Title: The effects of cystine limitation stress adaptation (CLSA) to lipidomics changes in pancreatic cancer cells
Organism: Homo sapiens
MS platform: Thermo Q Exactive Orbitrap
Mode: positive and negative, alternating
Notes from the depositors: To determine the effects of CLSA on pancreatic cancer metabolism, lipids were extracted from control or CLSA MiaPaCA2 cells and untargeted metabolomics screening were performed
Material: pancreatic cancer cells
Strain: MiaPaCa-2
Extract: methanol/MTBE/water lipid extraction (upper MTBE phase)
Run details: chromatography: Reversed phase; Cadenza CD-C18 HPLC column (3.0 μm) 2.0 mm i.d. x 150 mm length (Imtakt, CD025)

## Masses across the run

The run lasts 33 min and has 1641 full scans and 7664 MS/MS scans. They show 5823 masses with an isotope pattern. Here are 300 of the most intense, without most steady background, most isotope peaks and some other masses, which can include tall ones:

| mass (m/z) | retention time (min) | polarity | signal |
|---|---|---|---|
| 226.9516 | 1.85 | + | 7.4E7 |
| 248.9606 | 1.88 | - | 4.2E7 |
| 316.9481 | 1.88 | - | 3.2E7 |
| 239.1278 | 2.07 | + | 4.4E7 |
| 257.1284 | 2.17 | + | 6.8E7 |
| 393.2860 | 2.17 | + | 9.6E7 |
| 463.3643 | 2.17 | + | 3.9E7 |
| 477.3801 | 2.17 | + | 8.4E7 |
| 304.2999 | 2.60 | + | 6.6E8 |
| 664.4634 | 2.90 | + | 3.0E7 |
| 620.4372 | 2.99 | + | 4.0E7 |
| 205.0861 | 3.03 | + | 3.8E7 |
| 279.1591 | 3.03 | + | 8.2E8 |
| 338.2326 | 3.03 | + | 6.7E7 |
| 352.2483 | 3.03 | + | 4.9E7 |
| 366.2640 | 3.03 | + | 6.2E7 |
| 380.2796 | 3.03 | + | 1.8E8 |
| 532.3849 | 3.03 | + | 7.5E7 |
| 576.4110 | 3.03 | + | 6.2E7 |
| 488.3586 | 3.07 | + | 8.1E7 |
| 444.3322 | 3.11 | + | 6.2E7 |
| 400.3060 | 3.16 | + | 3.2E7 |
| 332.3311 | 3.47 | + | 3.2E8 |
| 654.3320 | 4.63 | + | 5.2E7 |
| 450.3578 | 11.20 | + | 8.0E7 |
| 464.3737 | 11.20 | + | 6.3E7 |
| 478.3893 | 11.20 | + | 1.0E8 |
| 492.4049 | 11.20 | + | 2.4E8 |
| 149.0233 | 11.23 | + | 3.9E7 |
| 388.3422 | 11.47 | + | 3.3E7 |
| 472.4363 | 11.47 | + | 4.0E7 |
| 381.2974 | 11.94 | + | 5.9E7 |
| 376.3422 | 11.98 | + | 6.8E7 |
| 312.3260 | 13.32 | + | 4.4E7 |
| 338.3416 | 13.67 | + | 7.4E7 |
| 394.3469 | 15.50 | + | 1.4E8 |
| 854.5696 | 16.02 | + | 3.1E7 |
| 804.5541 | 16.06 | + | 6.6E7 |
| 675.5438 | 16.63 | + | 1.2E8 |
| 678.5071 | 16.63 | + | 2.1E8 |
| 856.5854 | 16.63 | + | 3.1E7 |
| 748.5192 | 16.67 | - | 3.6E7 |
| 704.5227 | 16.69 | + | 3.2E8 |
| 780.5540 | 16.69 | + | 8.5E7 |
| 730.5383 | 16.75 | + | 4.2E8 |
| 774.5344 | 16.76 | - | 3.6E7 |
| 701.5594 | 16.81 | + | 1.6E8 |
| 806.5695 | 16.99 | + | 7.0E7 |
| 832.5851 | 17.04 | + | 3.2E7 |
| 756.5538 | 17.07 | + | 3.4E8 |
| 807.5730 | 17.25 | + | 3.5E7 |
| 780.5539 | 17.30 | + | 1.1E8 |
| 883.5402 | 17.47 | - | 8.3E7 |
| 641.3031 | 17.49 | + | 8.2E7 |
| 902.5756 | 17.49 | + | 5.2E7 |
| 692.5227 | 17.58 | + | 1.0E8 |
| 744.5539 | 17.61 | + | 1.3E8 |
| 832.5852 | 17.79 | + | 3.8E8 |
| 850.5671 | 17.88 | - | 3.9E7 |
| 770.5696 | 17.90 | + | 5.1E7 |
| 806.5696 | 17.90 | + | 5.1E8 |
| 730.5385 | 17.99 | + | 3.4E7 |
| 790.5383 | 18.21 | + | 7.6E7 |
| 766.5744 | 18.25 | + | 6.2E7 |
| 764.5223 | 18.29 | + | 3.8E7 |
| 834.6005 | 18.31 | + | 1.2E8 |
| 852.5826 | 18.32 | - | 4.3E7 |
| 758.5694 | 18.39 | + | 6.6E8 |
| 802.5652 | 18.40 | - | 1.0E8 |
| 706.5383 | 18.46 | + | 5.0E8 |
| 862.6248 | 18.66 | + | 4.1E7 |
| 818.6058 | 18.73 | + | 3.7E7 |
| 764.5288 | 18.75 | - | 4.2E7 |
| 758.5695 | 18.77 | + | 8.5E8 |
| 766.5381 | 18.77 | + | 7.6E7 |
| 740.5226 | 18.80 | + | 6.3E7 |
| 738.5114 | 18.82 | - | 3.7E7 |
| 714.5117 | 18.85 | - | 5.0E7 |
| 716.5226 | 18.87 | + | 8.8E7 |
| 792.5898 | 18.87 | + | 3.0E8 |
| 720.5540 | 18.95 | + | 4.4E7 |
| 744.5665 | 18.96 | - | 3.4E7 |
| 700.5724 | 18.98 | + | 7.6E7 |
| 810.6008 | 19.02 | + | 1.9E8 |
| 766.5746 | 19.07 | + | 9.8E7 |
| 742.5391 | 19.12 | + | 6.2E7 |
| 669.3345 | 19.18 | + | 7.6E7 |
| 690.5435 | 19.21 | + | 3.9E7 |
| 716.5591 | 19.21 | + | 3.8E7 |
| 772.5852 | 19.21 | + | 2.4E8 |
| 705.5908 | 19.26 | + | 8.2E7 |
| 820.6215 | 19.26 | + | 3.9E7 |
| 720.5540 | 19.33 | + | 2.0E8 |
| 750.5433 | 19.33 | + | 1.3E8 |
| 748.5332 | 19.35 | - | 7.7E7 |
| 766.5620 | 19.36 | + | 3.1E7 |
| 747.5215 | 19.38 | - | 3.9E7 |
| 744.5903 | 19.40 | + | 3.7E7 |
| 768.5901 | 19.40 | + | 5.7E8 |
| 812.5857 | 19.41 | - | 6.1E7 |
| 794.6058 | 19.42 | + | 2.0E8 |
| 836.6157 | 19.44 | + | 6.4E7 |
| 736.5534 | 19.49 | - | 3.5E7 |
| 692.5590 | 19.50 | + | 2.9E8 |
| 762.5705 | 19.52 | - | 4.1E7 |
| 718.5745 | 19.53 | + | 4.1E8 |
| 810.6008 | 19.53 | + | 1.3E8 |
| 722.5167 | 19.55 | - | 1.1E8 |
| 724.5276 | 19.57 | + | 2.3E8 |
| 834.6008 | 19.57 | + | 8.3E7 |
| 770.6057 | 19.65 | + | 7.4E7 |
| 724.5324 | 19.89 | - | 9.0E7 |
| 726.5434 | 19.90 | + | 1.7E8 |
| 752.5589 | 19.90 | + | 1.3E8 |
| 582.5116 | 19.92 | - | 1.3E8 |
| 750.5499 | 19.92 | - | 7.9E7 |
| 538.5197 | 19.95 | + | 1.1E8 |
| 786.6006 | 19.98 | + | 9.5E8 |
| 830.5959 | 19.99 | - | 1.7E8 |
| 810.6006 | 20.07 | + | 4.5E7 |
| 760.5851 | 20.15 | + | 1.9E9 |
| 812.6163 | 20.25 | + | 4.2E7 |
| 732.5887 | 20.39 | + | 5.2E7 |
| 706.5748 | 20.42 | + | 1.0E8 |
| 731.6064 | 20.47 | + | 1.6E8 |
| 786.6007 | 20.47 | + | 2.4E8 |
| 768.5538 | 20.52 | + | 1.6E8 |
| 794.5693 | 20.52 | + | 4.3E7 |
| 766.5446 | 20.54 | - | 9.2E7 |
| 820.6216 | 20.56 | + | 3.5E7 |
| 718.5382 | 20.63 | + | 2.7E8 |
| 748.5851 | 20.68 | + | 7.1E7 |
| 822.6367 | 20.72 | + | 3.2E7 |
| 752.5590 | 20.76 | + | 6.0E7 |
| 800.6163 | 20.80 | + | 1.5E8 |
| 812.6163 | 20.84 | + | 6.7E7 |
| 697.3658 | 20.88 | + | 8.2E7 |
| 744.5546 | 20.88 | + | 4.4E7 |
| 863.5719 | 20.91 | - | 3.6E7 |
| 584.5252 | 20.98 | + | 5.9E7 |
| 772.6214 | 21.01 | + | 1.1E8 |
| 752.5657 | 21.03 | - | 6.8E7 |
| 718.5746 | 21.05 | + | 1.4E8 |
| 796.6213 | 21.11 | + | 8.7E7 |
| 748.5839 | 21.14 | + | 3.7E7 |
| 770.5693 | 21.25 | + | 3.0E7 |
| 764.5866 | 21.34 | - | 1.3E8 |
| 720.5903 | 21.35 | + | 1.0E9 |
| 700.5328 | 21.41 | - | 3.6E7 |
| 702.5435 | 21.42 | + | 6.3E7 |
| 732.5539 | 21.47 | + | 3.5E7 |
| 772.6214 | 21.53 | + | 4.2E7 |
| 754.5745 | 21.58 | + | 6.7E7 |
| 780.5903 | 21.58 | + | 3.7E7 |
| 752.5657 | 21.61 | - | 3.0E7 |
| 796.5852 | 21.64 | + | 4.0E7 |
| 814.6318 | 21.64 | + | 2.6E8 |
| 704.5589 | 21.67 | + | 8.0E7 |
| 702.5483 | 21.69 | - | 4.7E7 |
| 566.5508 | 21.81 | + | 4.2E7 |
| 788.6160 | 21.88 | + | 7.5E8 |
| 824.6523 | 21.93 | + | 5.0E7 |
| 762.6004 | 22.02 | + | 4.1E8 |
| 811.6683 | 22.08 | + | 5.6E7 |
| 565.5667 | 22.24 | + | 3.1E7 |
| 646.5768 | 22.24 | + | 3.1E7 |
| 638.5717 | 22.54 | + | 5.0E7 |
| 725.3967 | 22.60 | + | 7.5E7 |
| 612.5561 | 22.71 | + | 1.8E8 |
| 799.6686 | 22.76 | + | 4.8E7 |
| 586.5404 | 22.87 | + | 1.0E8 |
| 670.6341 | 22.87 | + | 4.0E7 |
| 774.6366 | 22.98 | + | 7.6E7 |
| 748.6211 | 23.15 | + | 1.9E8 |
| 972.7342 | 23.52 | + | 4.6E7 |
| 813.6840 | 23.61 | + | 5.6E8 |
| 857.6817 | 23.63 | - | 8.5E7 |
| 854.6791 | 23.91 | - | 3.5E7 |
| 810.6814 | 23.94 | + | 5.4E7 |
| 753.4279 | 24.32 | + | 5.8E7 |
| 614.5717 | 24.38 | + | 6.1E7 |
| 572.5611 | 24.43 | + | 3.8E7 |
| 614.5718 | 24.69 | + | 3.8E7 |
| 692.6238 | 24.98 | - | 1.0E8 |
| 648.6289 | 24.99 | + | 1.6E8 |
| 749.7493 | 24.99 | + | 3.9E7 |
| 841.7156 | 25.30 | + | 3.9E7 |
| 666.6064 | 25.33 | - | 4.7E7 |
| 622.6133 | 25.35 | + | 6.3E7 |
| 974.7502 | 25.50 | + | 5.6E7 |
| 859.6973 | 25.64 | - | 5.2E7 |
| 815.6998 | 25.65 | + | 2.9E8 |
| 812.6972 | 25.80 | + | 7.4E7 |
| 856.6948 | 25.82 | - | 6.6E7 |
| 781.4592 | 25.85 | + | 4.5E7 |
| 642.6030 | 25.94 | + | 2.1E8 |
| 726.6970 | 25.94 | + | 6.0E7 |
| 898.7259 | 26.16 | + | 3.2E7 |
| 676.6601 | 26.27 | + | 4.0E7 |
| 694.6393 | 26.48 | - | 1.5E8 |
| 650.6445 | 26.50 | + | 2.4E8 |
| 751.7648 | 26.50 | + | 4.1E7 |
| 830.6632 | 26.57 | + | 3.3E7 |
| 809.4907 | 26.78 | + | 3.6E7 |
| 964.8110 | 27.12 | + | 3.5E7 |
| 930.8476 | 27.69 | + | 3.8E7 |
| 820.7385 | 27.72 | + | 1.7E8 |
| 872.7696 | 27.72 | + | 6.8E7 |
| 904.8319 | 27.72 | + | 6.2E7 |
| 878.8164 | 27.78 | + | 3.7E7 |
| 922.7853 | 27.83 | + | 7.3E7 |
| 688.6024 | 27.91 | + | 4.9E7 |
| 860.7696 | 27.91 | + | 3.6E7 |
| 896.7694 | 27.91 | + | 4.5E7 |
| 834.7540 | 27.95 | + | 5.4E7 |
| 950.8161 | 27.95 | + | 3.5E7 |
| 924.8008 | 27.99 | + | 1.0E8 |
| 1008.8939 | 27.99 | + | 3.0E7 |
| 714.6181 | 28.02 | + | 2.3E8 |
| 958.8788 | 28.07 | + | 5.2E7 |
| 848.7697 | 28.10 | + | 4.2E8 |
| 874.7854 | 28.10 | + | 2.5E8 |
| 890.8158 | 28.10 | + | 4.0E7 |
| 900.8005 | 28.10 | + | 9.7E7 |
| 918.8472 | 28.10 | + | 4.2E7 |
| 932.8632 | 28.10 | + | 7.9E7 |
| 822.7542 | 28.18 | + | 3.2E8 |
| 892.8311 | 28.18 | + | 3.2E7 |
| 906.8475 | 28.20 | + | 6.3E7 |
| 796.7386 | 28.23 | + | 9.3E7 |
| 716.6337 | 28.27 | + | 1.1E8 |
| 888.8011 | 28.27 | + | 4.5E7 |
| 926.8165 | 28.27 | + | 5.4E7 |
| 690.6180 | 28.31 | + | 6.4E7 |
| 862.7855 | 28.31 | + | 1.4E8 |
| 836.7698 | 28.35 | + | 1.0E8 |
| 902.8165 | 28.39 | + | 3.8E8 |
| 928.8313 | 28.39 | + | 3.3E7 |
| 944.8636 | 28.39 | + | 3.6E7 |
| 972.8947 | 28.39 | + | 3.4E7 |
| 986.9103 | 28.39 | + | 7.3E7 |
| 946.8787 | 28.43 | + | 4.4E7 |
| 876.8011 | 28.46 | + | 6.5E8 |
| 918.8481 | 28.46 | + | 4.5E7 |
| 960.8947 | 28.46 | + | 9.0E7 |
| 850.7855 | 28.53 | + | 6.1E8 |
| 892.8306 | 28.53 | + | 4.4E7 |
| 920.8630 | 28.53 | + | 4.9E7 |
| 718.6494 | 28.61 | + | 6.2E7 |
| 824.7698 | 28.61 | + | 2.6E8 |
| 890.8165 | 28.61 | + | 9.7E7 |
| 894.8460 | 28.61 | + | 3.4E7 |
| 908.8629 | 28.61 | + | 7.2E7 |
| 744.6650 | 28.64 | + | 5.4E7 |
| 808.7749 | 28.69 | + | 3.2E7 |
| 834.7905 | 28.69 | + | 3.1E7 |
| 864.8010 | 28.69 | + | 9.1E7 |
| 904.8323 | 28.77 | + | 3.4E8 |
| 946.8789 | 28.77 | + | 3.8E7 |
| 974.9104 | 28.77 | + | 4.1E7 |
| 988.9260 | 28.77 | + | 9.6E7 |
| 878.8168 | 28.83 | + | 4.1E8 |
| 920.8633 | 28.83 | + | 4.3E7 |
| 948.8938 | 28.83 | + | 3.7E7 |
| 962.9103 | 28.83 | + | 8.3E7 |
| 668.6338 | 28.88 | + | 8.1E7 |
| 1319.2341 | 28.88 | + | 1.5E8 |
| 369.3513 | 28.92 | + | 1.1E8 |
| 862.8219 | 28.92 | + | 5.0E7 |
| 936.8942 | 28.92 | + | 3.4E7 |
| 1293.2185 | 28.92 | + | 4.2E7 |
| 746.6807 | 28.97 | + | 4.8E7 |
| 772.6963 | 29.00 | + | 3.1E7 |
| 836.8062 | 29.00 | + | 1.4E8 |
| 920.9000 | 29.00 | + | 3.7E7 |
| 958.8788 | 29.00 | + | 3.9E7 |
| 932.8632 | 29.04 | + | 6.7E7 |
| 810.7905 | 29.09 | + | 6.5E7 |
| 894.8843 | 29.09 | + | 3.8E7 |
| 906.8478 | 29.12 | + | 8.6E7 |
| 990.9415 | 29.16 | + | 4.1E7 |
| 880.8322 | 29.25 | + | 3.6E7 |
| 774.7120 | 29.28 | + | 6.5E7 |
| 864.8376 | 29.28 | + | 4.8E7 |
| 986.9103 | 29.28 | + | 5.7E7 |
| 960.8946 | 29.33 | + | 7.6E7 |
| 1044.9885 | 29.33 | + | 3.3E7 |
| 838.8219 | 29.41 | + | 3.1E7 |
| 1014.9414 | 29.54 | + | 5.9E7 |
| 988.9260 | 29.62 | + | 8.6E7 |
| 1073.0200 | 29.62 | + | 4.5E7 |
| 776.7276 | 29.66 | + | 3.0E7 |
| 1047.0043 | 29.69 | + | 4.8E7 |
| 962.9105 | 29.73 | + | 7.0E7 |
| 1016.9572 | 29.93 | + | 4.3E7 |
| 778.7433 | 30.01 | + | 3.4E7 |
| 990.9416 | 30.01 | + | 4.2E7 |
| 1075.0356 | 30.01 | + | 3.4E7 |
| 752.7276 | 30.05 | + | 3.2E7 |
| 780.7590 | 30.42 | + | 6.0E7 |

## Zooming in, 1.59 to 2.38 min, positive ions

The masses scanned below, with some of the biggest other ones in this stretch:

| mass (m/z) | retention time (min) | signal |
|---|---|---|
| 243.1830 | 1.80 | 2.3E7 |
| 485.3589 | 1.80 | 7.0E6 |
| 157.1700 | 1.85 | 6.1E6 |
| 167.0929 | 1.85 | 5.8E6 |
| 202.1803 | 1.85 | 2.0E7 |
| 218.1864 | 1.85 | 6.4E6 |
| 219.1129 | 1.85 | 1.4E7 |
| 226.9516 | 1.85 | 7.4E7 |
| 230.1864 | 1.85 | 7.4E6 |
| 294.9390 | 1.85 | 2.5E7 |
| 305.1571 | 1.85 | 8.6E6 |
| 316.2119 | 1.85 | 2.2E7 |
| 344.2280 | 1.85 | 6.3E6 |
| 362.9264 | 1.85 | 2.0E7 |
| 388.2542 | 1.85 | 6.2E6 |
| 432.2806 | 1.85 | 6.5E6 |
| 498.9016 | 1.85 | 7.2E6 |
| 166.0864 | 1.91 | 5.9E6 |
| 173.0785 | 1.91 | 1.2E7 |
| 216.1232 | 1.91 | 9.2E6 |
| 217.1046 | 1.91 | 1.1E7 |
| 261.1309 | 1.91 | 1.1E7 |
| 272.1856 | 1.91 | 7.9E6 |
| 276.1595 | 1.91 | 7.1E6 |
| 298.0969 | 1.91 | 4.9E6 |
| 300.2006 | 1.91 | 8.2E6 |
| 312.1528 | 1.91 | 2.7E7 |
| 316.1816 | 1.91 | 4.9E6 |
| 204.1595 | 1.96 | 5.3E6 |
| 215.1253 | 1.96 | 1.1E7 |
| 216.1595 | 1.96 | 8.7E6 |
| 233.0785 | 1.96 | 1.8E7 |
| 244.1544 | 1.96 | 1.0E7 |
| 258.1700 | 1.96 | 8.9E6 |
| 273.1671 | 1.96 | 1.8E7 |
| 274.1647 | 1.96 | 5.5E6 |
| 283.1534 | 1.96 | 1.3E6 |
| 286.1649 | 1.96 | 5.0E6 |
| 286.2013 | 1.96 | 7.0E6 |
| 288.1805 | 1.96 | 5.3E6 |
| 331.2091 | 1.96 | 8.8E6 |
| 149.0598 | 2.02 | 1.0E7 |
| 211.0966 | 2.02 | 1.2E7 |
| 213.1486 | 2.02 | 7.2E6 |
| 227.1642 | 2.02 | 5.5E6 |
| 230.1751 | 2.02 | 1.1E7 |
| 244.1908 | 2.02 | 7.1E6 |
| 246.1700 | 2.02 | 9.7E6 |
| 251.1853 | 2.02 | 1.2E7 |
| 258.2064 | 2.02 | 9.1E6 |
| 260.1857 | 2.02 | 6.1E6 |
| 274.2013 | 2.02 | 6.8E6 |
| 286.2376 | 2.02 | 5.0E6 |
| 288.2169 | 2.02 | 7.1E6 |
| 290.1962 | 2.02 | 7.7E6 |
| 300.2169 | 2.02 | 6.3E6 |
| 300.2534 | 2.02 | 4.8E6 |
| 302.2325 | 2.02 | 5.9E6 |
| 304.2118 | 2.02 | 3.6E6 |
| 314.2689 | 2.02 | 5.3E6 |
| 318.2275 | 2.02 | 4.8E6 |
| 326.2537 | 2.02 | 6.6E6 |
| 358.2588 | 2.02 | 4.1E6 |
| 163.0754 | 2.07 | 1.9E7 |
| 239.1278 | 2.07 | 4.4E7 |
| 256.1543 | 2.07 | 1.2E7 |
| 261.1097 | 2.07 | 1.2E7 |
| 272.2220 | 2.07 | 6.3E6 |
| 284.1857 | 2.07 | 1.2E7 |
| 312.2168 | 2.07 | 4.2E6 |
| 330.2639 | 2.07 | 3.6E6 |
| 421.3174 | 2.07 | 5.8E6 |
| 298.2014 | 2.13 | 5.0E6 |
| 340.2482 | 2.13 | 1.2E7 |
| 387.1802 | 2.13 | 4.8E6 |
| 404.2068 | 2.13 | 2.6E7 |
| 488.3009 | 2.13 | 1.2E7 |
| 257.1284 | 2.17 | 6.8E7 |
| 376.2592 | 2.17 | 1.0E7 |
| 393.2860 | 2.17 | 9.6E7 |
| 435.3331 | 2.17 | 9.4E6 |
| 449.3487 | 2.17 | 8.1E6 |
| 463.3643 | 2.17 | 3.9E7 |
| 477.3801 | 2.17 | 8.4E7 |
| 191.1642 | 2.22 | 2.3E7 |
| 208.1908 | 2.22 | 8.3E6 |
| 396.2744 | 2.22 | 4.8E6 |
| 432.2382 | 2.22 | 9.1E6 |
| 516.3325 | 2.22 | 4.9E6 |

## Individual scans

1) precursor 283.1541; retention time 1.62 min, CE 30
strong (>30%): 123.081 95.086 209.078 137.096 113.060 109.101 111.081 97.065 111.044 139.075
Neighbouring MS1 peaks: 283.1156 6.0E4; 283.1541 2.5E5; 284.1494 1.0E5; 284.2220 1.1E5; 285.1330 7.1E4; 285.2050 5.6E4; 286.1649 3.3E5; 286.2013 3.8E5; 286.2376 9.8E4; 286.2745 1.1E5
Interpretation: Likely formula C15H22O5 ([M+H]+, ion C15H23O5+).
Ranked candidates for C15H22O5 [M+H]+:
  artemisinin, CC1CCC2C(C)C(=O)OC3OC4(C)CCC1C32OO4 17%
  CC(C=CC1(O)C2(C)COC1(C)CC(O)C2)=CC(=O)O 9%
  CC1CCC23OOC(C)(O2)C2OC3(C1)C(C)C(=O)C2C 5%
  none of these 69%

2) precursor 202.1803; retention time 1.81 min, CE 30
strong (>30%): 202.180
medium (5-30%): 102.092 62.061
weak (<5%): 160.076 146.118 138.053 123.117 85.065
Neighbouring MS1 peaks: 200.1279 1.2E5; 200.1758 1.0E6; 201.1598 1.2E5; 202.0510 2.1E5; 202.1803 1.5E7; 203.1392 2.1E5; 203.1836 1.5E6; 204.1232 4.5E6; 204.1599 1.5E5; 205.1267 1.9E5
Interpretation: Likely 4-Hydroxy-1-(2-hydroxyethyl)-2,2,6,6-tetramethylpiperidine, CC1(C)CC(O)CC(C)(C)N1CCO (C11H23NO2, [M+H]+).
Ranked candidates for C11H23NO2 [M+H]+:
  4-Hydroxy-1-(2-hydroxyethyl)-2,2,6,6-tetramethylpiperidine, CC1(C)CC(O)CC(C)(C)N1CCO 78%
  1-(2-hydroxyethyl)-2,2,5,6-tetramethylpiperidin-4-ol, CC1C(O)CC(C)(C)N(CCO)C1C 4%
  1-(2-hydroxyethyl)-2,2,5,5-tetramethylpiperidin-4-ol, CC1(C)CN(CCO)C(C)(C)CC1O 4%
  none of these 14%

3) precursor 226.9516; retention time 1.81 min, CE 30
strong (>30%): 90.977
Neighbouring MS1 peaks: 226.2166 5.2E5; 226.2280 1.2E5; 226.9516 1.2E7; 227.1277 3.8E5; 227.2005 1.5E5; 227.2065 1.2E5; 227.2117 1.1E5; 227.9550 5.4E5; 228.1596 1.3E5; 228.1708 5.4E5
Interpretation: Likely salt cluster ion.

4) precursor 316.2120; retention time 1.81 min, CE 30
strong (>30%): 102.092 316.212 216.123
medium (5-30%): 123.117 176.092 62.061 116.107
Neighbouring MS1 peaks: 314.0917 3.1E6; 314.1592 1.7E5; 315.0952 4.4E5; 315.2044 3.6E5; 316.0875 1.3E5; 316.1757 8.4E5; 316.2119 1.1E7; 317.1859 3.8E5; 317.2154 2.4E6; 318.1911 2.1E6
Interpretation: [M+H]+ of C16H29NO5; a weak lead is COC(=O)CCC(=O)OCCN1C(C)(C)CC(O)CC1(C)C or something close to it.
Ranked candidates for C16H29NO5 [M+H]+:
  COC(=O)CCC(=O)OCCN1C(C)(C)CC(O)CC1(C)C 32%
  C=C(CC(=O)OC)OOCCN1C(C)(C)CC(O)CC1(C)C 6%
  COC(=O)CCC(=O)OCCN1C(C)(C)CCC(O)C1(C)C 5%
  COC(=O)CCC(=O)OC1CC(C)(C)N(CCO)C(C)(C)C1 (in silico) 3%
  none of these 54%

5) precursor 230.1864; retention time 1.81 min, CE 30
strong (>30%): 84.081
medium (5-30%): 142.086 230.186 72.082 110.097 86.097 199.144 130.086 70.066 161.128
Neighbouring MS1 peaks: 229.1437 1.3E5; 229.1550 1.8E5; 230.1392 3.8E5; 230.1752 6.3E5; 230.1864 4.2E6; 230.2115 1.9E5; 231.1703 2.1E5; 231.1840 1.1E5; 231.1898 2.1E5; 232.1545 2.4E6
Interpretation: Ion formula C11H24N3O2+; adduct and structure open.

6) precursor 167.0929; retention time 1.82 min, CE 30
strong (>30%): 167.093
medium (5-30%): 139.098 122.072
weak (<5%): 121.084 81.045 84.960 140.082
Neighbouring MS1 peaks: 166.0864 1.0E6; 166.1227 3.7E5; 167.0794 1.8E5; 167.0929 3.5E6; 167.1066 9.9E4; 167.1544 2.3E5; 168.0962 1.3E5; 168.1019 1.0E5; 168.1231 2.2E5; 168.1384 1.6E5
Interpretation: [M+H]+ of C7H10N4O; best candidate, uncertain: 4-amino-5-formamidomethyl-2-methylpyrimidine, Cc1ncc(CNC=O)c(N)n1.
Ranked candidates for C7H10N4O [M+H]+:
  4-amino-5-formamidomethyl-2-methylpyrimidine, Cc1ncc(CNC=O)c(N)n1 64%
  none of these 36%

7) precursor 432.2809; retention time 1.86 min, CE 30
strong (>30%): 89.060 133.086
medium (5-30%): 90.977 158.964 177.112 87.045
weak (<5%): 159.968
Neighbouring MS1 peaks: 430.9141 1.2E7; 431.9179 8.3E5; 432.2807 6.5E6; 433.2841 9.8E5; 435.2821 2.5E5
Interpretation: Assigned ions: 133.086 C6H13O3+, 89.060 C4H9O2+. Likely Nonaethylene glycol, OCCOCCOCCOCCOCCOCCOCCOCCOCCO (C18H38O10, [M+NH4]+). Likely class: Organooxygen compounds.
Ranked candidates for C18H38O10 [M+NH4]+:
  Nonaethylene glycol, OCCOCCOCCOCCOCCOCCOCCOCCOCCO 84%
  none of these 16%

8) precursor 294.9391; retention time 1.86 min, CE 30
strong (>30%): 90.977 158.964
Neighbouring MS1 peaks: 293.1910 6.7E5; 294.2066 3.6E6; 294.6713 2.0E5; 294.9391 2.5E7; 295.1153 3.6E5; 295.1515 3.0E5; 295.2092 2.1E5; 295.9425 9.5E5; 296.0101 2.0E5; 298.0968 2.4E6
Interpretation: Likely salt cluster ion.

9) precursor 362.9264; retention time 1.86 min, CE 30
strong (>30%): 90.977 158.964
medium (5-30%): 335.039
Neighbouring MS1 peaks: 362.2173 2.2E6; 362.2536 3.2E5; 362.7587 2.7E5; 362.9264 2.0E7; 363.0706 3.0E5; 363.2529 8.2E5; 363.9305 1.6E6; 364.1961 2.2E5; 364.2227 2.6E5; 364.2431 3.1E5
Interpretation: Likely salt cluster ion.

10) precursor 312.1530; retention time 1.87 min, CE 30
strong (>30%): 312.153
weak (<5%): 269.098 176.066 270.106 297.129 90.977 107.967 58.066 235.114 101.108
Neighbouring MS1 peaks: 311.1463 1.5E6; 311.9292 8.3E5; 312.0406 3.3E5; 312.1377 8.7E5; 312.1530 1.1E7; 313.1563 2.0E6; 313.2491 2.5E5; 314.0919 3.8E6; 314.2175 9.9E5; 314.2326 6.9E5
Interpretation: Ion formula C18H22N3S+; adduct and structure open. A better scan would help confirm this.

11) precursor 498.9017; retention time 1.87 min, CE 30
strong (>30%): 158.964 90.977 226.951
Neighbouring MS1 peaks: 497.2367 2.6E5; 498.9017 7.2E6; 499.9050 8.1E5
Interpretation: Likely salt cluster ion.

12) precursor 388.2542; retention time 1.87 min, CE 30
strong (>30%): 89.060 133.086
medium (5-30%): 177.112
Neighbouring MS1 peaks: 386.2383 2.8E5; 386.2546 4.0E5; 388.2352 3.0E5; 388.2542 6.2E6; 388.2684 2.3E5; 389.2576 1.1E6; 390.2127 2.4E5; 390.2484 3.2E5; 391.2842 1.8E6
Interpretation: Octaethylene glycol, OCCOCCOCCOCCOCCOCCOCCOCCO; C16H34O9, [M+NH4]+. No standard was run. Likely class: Organooxygen compounds.
Ranked candidates for C16H34O9 [M+NH4]+:
  Octaethylene glycol, OCCOCCOCCOCCOCCOCCOCCOCCO 91%
  none of these 9%

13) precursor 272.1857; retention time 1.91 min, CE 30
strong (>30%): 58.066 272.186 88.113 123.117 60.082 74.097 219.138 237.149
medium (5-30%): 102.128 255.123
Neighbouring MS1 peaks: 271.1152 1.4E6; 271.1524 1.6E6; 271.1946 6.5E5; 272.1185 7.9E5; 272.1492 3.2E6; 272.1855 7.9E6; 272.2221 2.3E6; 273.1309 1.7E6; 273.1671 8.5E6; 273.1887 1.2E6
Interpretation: Peaks explained: 123.117 C9H15+, 88.113 C5H14N+, 60.082 C3H10N+, 58.066 C3H8N+. Ion formula probably C14H26NO4+.

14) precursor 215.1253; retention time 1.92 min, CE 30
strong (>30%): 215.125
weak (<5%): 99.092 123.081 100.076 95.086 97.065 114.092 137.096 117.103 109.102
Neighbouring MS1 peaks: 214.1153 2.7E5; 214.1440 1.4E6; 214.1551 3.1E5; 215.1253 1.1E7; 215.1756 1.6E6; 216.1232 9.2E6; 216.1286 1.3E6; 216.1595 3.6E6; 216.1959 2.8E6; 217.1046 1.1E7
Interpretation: Ion formula C9H20NaO4+; adduct and structure open. This ion alone may not settle the call.

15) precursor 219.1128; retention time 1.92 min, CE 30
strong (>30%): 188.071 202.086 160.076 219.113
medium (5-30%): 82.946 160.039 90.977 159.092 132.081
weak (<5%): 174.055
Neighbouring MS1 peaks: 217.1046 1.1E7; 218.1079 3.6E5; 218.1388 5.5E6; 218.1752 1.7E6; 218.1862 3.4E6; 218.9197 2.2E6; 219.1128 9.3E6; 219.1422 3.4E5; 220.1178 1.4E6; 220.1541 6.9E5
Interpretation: Ion formula C12H15N2O2+; adduct and structure open.

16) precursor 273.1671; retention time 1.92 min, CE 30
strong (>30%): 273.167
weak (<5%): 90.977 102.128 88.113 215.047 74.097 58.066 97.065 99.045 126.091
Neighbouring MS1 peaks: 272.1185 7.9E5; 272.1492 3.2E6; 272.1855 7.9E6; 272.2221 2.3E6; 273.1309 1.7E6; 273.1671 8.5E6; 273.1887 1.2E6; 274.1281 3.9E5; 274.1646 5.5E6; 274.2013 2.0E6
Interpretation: Ion formula C12H26NaO5+; adduct and structure open. This ion alone may not settle the call.

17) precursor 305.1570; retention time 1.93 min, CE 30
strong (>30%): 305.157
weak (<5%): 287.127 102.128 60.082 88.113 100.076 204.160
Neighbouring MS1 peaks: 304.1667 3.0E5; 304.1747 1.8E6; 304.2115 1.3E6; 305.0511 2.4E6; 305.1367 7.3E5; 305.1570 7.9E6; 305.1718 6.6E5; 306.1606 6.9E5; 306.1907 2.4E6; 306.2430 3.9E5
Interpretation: Small ions: 102.128 C6H16N+, 100.076 C5H10NO+, 88.113 C5H14N+, 60.082 C3H10N+.

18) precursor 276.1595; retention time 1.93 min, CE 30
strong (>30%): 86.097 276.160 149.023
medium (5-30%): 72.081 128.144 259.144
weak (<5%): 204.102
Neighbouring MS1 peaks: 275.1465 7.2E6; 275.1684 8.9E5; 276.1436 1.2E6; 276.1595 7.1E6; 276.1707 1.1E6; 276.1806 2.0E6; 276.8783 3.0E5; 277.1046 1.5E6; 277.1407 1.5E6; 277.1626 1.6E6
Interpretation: Ion formula probably C16H22NO3+.

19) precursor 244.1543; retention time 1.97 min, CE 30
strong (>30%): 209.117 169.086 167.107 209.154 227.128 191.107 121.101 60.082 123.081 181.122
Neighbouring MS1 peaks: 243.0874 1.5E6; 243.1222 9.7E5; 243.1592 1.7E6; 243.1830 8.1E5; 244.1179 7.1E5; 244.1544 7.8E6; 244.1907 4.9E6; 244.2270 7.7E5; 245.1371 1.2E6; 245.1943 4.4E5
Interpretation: Ion formula C12H22NO4+; adduct and structure open.

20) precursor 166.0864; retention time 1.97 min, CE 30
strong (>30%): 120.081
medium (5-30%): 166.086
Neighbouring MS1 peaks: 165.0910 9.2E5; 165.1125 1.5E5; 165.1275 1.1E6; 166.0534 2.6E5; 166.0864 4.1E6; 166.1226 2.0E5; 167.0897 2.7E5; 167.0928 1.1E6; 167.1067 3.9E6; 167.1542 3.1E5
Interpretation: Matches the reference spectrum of Phenylalanine. Formula C9H11NO2, ion [M+H]+, structure c1(CC(N)C(=O)O)ccccc1.

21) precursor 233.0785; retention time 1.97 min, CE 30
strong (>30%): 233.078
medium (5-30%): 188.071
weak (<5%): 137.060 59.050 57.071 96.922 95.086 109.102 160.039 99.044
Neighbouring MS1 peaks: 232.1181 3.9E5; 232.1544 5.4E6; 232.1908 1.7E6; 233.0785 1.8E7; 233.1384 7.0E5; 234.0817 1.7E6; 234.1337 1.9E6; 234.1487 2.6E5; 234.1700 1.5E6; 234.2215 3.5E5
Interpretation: Assigned product ions: 137.060 C8H9O2+, 95.086 C7H11+, 59.050 C3H7O+, 57.071 C4H9+. Likely formula C11H14O4 ([M+Na]+, ion C11H14NaO4+).

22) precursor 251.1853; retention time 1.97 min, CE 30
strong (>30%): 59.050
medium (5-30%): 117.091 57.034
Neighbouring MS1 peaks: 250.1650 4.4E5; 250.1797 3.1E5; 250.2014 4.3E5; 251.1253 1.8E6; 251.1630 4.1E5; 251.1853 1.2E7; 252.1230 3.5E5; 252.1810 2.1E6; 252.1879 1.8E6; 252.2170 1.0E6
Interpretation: [M+H]+ of C12H26O5; a weak lead is Tetrapropylene glycol, CC(O)COC(C)COC(C)COC(C)CO or something close to it.
Ranked candidates for C12H26O5 [M+H]+:
  Tetrapropylene glycol, CC(O)COC(C)COC(C)COC(C)CO 33%
  CC(O)COCC(C)OC(C)COCC(C)O 7%
  1-[2-[2-(2-hydroxypropoxy)propoxy]propoxy]propan-2-ol, CC(O)COCC(C)OCC(C)OCC(C)O 6%
  3-[3-[3-(3-hydroxypropoxy)propoxy]propoxy]propan-1-ol, OCCCOCCCOCCCOCCCO 4%
  none of these 50%

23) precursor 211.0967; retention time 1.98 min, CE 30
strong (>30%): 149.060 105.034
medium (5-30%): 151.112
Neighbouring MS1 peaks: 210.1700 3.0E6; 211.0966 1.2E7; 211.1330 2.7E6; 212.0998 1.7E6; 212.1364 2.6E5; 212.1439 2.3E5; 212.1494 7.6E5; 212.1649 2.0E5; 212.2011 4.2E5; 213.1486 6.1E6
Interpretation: Ion formula C11H15O4+; adduct and structure open. Likely class: Benzene and substituted derivatives.

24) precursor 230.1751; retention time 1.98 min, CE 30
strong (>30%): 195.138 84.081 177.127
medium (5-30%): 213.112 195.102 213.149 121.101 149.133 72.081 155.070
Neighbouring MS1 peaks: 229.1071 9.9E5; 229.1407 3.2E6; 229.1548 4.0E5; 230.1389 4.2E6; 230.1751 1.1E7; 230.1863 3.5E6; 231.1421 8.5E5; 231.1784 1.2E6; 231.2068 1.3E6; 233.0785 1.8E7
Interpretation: Ion formula C12H24NO3+; adduct and structure open.

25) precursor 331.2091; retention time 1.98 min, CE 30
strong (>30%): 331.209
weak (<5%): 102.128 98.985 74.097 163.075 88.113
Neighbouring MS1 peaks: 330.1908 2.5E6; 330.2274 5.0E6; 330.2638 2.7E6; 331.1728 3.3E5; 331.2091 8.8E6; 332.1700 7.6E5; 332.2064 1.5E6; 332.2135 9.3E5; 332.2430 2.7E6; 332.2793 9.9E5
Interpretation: Ion formula C15H32NaO6+; adduct and structure open. This ion alone may not settle the call.

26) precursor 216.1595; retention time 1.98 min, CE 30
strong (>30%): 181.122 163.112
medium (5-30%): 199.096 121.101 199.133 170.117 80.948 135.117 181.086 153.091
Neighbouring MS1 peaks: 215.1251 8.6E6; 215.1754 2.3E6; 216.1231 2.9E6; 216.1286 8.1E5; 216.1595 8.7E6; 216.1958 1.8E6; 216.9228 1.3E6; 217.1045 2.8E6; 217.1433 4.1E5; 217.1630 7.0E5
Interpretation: Peaks explained: 199.133 C11H19O3+, 181.122 C11H17O2+, 163.112 C11H15O+, 121.101 C9H13+. Likely formula C11H18O3 ([M+NH4]+, ion C11H22NO3+).
Ranked candidates for C11H18O3 [M+NH4]+:
  5-(6-oxoheptyl)oxolan-2-one, CC(=O)CCCCCC1CCC(=O)O1 29%
  undecane-2,5,10-trione, CC(=O)CCCCC(=O)CCC(C)=O 12%
  CC(=O)CCCCC1OC(=O)CC1C (in silico) 4%
  none of these 55%

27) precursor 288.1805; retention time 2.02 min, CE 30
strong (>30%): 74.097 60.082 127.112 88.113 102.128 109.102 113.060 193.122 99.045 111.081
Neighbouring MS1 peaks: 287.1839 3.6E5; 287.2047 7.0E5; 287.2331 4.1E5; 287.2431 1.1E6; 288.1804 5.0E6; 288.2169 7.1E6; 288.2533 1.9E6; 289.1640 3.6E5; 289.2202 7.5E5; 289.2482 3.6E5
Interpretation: Ion formula probably C14H26NO5+. The call may need more than this one scan. The spectrum may be mixed.

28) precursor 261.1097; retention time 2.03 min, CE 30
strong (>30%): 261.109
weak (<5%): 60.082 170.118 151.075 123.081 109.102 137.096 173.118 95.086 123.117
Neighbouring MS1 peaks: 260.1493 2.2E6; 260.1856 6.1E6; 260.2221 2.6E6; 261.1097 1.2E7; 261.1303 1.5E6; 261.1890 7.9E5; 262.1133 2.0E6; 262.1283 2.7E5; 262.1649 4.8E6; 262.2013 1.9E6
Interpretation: Likely formula C13H18O4 ([M+Na]+, ion C13H18NaO4+). Likely class: Benzene and substituted derivatives. This ion alone may not settle the call.

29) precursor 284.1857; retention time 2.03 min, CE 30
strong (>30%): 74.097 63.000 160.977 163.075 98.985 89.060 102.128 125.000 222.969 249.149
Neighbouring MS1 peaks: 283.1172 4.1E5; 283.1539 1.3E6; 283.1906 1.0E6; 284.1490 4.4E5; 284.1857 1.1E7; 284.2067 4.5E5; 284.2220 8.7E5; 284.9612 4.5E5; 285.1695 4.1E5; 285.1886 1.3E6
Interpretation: Ion formula probably C15H26NO4+.

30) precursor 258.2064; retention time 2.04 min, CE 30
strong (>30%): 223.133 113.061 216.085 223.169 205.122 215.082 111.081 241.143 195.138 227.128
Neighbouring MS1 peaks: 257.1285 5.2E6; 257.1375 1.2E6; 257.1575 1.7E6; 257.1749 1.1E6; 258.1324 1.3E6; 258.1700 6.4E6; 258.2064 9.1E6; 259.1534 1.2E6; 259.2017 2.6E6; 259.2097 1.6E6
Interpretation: Ion formula probably C14H28NO3+.

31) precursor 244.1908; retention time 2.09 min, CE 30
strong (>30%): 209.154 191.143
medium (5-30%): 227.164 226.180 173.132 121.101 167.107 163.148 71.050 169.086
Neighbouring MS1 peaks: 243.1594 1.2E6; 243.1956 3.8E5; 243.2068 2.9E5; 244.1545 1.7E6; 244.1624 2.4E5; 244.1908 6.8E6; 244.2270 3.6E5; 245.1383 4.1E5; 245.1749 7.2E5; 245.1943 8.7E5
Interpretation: Fragment formulas: 227.164 C13H23O3+, 226.180 C13H24NO2+, 209.154 C13H21O2+, 191.143 C13H19O+. Ion formula C13H26NO3+; adduct and structure open.

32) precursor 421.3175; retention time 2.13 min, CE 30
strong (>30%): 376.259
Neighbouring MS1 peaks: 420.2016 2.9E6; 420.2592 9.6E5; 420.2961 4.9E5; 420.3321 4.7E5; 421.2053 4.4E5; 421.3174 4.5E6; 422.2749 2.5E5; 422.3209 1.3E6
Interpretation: Ion formula probably C23H41N4O3+.

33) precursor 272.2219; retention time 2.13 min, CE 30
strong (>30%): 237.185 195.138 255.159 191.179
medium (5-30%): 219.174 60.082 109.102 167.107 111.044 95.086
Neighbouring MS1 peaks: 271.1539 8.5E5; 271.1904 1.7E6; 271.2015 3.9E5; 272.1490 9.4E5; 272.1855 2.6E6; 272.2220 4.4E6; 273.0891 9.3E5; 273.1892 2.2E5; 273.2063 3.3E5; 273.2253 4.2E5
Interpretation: Ion formula C15H30NO3+; adduct and structure open.

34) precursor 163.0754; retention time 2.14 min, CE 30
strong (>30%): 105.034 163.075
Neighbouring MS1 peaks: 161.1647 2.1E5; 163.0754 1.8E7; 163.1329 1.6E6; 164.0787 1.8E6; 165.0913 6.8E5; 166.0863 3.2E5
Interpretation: Ion formula C10H11O2+; adduct and structure open. May be an in-source fragment.

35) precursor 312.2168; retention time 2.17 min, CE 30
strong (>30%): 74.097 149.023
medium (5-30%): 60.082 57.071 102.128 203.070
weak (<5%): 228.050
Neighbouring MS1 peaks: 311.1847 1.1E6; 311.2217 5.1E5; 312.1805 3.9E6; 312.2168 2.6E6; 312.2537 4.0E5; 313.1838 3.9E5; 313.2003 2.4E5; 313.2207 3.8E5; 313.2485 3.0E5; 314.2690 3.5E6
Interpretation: Assigned product ions: 149.023 C8H5O3+, 57.071 C4H9+. Ion formula C17H30NO4+; adduct and structure open.

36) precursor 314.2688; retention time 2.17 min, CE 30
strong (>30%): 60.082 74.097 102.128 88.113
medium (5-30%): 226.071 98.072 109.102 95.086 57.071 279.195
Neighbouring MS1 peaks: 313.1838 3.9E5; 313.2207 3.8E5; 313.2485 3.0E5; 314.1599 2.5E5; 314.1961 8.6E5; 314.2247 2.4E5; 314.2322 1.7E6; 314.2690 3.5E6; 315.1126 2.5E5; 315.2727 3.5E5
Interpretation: Assigned product ions: 109.102 C8H13+, 102.128 C6H16N+, 95.086 C7H11+, 88.113 C5H14N+, 74.097 C4H12N+, 60.082 C3H10N+. Ion formula C18H36NO3+; adduct and structure open.

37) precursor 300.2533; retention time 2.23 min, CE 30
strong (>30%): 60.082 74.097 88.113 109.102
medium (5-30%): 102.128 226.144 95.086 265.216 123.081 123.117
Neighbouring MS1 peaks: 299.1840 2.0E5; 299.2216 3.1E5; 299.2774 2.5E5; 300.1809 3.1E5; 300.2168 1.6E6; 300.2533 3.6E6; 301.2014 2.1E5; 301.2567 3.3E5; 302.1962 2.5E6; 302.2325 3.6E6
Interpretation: Ion formula probably C17H34NO3+.

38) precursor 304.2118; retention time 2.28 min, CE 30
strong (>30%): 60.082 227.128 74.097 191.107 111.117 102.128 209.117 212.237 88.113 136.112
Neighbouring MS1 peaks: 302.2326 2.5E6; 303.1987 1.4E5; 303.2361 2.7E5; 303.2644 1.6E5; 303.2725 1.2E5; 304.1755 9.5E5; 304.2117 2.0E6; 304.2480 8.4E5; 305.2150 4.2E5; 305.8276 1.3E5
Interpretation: Ion formula probably C15H30NO5+. The call may need more than this one scan.

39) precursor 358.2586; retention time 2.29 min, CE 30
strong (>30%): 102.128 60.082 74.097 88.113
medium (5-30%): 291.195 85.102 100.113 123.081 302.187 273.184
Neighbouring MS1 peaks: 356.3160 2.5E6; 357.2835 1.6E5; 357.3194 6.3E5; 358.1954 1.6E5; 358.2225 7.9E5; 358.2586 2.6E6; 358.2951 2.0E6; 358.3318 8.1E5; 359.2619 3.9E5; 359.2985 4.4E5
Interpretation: Fragments: 102.128 C6H16N+, 60.082 C3H10N+. Ion formula probably C19H36NO5+. The spectrum may be mixed.

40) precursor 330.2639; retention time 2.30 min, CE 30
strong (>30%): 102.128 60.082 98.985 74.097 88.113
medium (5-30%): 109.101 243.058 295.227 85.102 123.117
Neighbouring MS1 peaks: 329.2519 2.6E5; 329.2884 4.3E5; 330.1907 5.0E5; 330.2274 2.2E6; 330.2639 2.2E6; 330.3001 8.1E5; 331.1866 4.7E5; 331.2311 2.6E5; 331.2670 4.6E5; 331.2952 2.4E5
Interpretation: Ion formula C18H36NO4+; adduct and structure open.

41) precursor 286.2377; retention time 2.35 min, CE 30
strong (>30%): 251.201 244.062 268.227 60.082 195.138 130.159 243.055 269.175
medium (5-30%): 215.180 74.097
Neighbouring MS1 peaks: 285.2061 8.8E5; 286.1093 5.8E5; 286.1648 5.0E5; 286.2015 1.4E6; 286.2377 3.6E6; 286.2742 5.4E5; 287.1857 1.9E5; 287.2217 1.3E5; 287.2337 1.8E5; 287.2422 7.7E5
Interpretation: Assigned ions: 268.227 C16H30NO2+, 251.201 C16H27O2+, 215.180 C16H23+. Ion formula C16H32NO3+; adduct and structure open.

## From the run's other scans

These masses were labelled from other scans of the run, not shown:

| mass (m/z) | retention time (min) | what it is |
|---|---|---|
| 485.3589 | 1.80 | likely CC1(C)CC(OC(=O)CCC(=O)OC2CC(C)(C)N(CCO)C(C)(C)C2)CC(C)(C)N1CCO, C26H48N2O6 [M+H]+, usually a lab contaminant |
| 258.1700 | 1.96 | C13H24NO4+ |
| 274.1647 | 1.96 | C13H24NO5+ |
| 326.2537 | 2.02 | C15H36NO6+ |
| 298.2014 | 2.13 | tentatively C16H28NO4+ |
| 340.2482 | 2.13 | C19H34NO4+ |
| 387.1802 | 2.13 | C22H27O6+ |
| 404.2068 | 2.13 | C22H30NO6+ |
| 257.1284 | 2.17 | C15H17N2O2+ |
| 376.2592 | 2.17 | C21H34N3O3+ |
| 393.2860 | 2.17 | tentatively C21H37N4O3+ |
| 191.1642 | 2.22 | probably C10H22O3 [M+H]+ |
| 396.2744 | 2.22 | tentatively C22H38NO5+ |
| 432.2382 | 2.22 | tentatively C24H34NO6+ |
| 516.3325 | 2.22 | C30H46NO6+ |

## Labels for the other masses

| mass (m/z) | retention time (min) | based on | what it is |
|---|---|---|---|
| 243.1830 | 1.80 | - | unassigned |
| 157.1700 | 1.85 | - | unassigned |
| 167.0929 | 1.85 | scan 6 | tentatively 4-amino-5-formamidomethyl-2-methylpyrimidine, C7H10N4O [M+H]+ |
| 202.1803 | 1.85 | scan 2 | likely 4-Hydroxy-1-(2-hydroxyethyl)-2,2,6,6-tetramethylpiperidine, C11H23NO2 [M+H]+, usually a lab contaminant |
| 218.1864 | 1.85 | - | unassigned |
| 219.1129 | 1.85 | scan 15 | C12H15N2O2+ |
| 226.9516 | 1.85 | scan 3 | probably a salt cluster ion |
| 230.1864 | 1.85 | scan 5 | C11H24N3O2+ |
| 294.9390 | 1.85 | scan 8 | probably a salt cluster ion |
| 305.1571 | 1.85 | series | probably a PEG-type polymer or detergent, one of a series with steps of C2H4O |
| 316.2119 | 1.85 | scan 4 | tentatively COC(=O)CCC(=O)OCCN1C(C)(C)CC(O)CC1(C)C or an isomer, C16H29NO5 [M+H]+, usually a lab contaminant |
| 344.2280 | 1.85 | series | probably a PEG-type polymer or detergent, one of a series with steps of C2H4O |
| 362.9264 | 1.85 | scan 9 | probably a salt cluster ion |
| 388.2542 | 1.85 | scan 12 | Octaethylene glycol, C16H34O9 [M+NH4]+, usually a lab contaminant |
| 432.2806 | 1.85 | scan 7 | likely Nonaethylene glycol, C18H38O10 [M+NH4]+, usually a lab contaminant |
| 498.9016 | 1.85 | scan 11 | probably a salt cluster ion |
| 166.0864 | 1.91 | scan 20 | putatively Phenylalanine, C9H11NO2 [M+H]+ |
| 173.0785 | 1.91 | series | probably a PEG-type polymer or detergent, one of a series with steps of C2H4O |
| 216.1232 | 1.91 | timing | probably an in-source fragment of the molecule that gives 316.2119 (tentatively COC(=O)CCC(=O)OCCN1C(C)(C)CC(O)CC1(C)C or an isomer), usually a lab contaminant |
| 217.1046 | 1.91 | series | probably a PEG-type polymer or detergent, one of a series with steps of C2H4O |
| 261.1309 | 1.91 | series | probably a PEG-type polymer or detergent, one of a series with steps of C2H4O |
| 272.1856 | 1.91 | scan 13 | tentatively C14H26NO4+ |
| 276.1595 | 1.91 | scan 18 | tentatively C16H22NO3+ |
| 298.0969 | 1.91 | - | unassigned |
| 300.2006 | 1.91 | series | probably a PEG-type polymer or detergent, one of a series with steps of C2H4O |
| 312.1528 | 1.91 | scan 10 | probably C18H22N3S+ |
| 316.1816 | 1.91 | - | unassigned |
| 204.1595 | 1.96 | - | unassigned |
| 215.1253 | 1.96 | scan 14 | probably C9H20NaO4+ |
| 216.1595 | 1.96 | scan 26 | probably C11H18O3 [M+NH4]+ |
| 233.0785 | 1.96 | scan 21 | probably C11H14O4 [M+Na]+ |
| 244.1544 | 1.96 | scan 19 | C12H22NO4+ |
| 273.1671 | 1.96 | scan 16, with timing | probably [M+Na]+ of the molecule that gives 251.1853 (tentatively Tetrapropylene glycol or an isomer), usually a lab contaminant |
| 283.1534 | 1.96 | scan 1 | probably C15H22O5 [M+H]+ |
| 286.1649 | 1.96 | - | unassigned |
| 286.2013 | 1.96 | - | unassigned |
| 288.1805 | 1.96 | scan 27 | tentatively C14H26NO5+ (the spectrum may be mixed) |
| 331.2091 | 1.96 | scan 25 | probably C15H32NaO6+ |
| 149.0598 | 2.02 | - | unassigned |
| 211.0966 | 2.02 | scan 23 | C11H15O4+ |
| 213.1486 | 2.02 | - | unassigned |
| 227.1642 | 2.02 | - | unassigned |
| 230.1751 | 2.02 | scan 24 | C12H24NO3+ |
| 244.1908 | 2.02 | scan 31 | C13H26NO3+ |
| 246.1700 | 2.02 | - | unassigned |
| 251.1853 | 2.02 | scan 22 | tentatively Tetrapropylene glycol or an isomer, C12H26O5 [M+H]+, usually a lab contaminant |
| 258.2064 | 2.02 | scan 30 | tentatively C14H28NO3+ |
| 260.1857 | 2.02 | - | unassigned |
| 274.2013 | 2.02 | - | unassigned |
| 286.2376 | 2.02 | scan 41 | C16H32NO3+ |
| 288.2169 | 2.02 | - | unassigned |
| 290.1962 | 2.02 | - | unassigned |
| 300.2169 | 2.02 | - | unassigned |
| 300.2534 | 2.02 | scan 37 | tentatively C17H34NO3+ |
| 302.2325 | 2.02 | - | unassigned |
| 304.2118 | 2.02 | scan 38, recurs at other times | tentatively C15H30NO5+ (perhaps background, or a peak's tail) |
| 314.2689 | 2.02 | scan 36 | C18H36NO3+ |
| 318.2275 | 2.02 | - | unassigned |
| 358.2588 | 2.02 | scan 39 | tentatively C19H36NO5+ (the spectrum may be mixed) |
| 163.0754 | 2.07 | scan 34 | C10H11O2+ |
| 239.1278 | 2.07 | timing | probably [M+H]+ of the molecule that gives 261.1097 (C13H18O4) |
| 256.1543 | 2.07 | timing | probably [M+NH4]+ of the molecule that gives 261.1097 (C13H18O4) |
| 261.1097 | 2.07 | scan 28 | probably C13H18O4 [M+Na]+ |
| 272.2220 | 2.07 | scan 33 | C15H30NO3+ |
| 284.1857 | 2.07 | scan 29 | tentatively C15H26NO4+ |
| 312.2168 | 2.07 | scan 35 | C17H30NO4+ |
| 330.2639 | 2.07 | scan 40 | C18H36NO4+ |
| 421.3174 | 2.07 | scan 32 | tentatively C23H41N4O3+ |
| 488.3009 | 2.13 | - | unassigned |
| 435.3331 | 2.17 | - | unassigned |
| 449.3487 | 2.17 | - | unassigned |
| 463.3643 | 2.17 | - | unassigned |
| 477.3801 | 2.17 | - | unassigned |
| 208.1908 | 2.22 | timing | probably [M+NH4]+ of the molecule that gives 191.1642 (C10H22O3) |

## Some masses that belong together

- At 1.85 min, 2 masses probably come from one molecule, tentatively COC(=O)CCC(=O)OCCN1C(C)(C)CC(O)CC1(C)C or an isomer (C16H29NO5), usually a lab contaminant: 316.2119 [M+H]+ and 216.1232 fragment.
- At 2.02 min, 2 masses probably come from one molecule, tentatively Tetrapropylene glycol or an isomer (C12H26O5), usually a lab contaminant: 251.1853 [M+H]+ and 273.1671 [M+Na]+.
- At 2.07 min, 3 masses probably come from one molecule, C13H18O4: 261.1097 [M+Na]+, 239.1278 [M+H]+ and 256.1543 [M+NH4]+.
- At 2.22 min, 2 masses probably come from one molecule, C10H22O3: 191.1642 [M+H]+ and 208.1908 [M+NH4]+.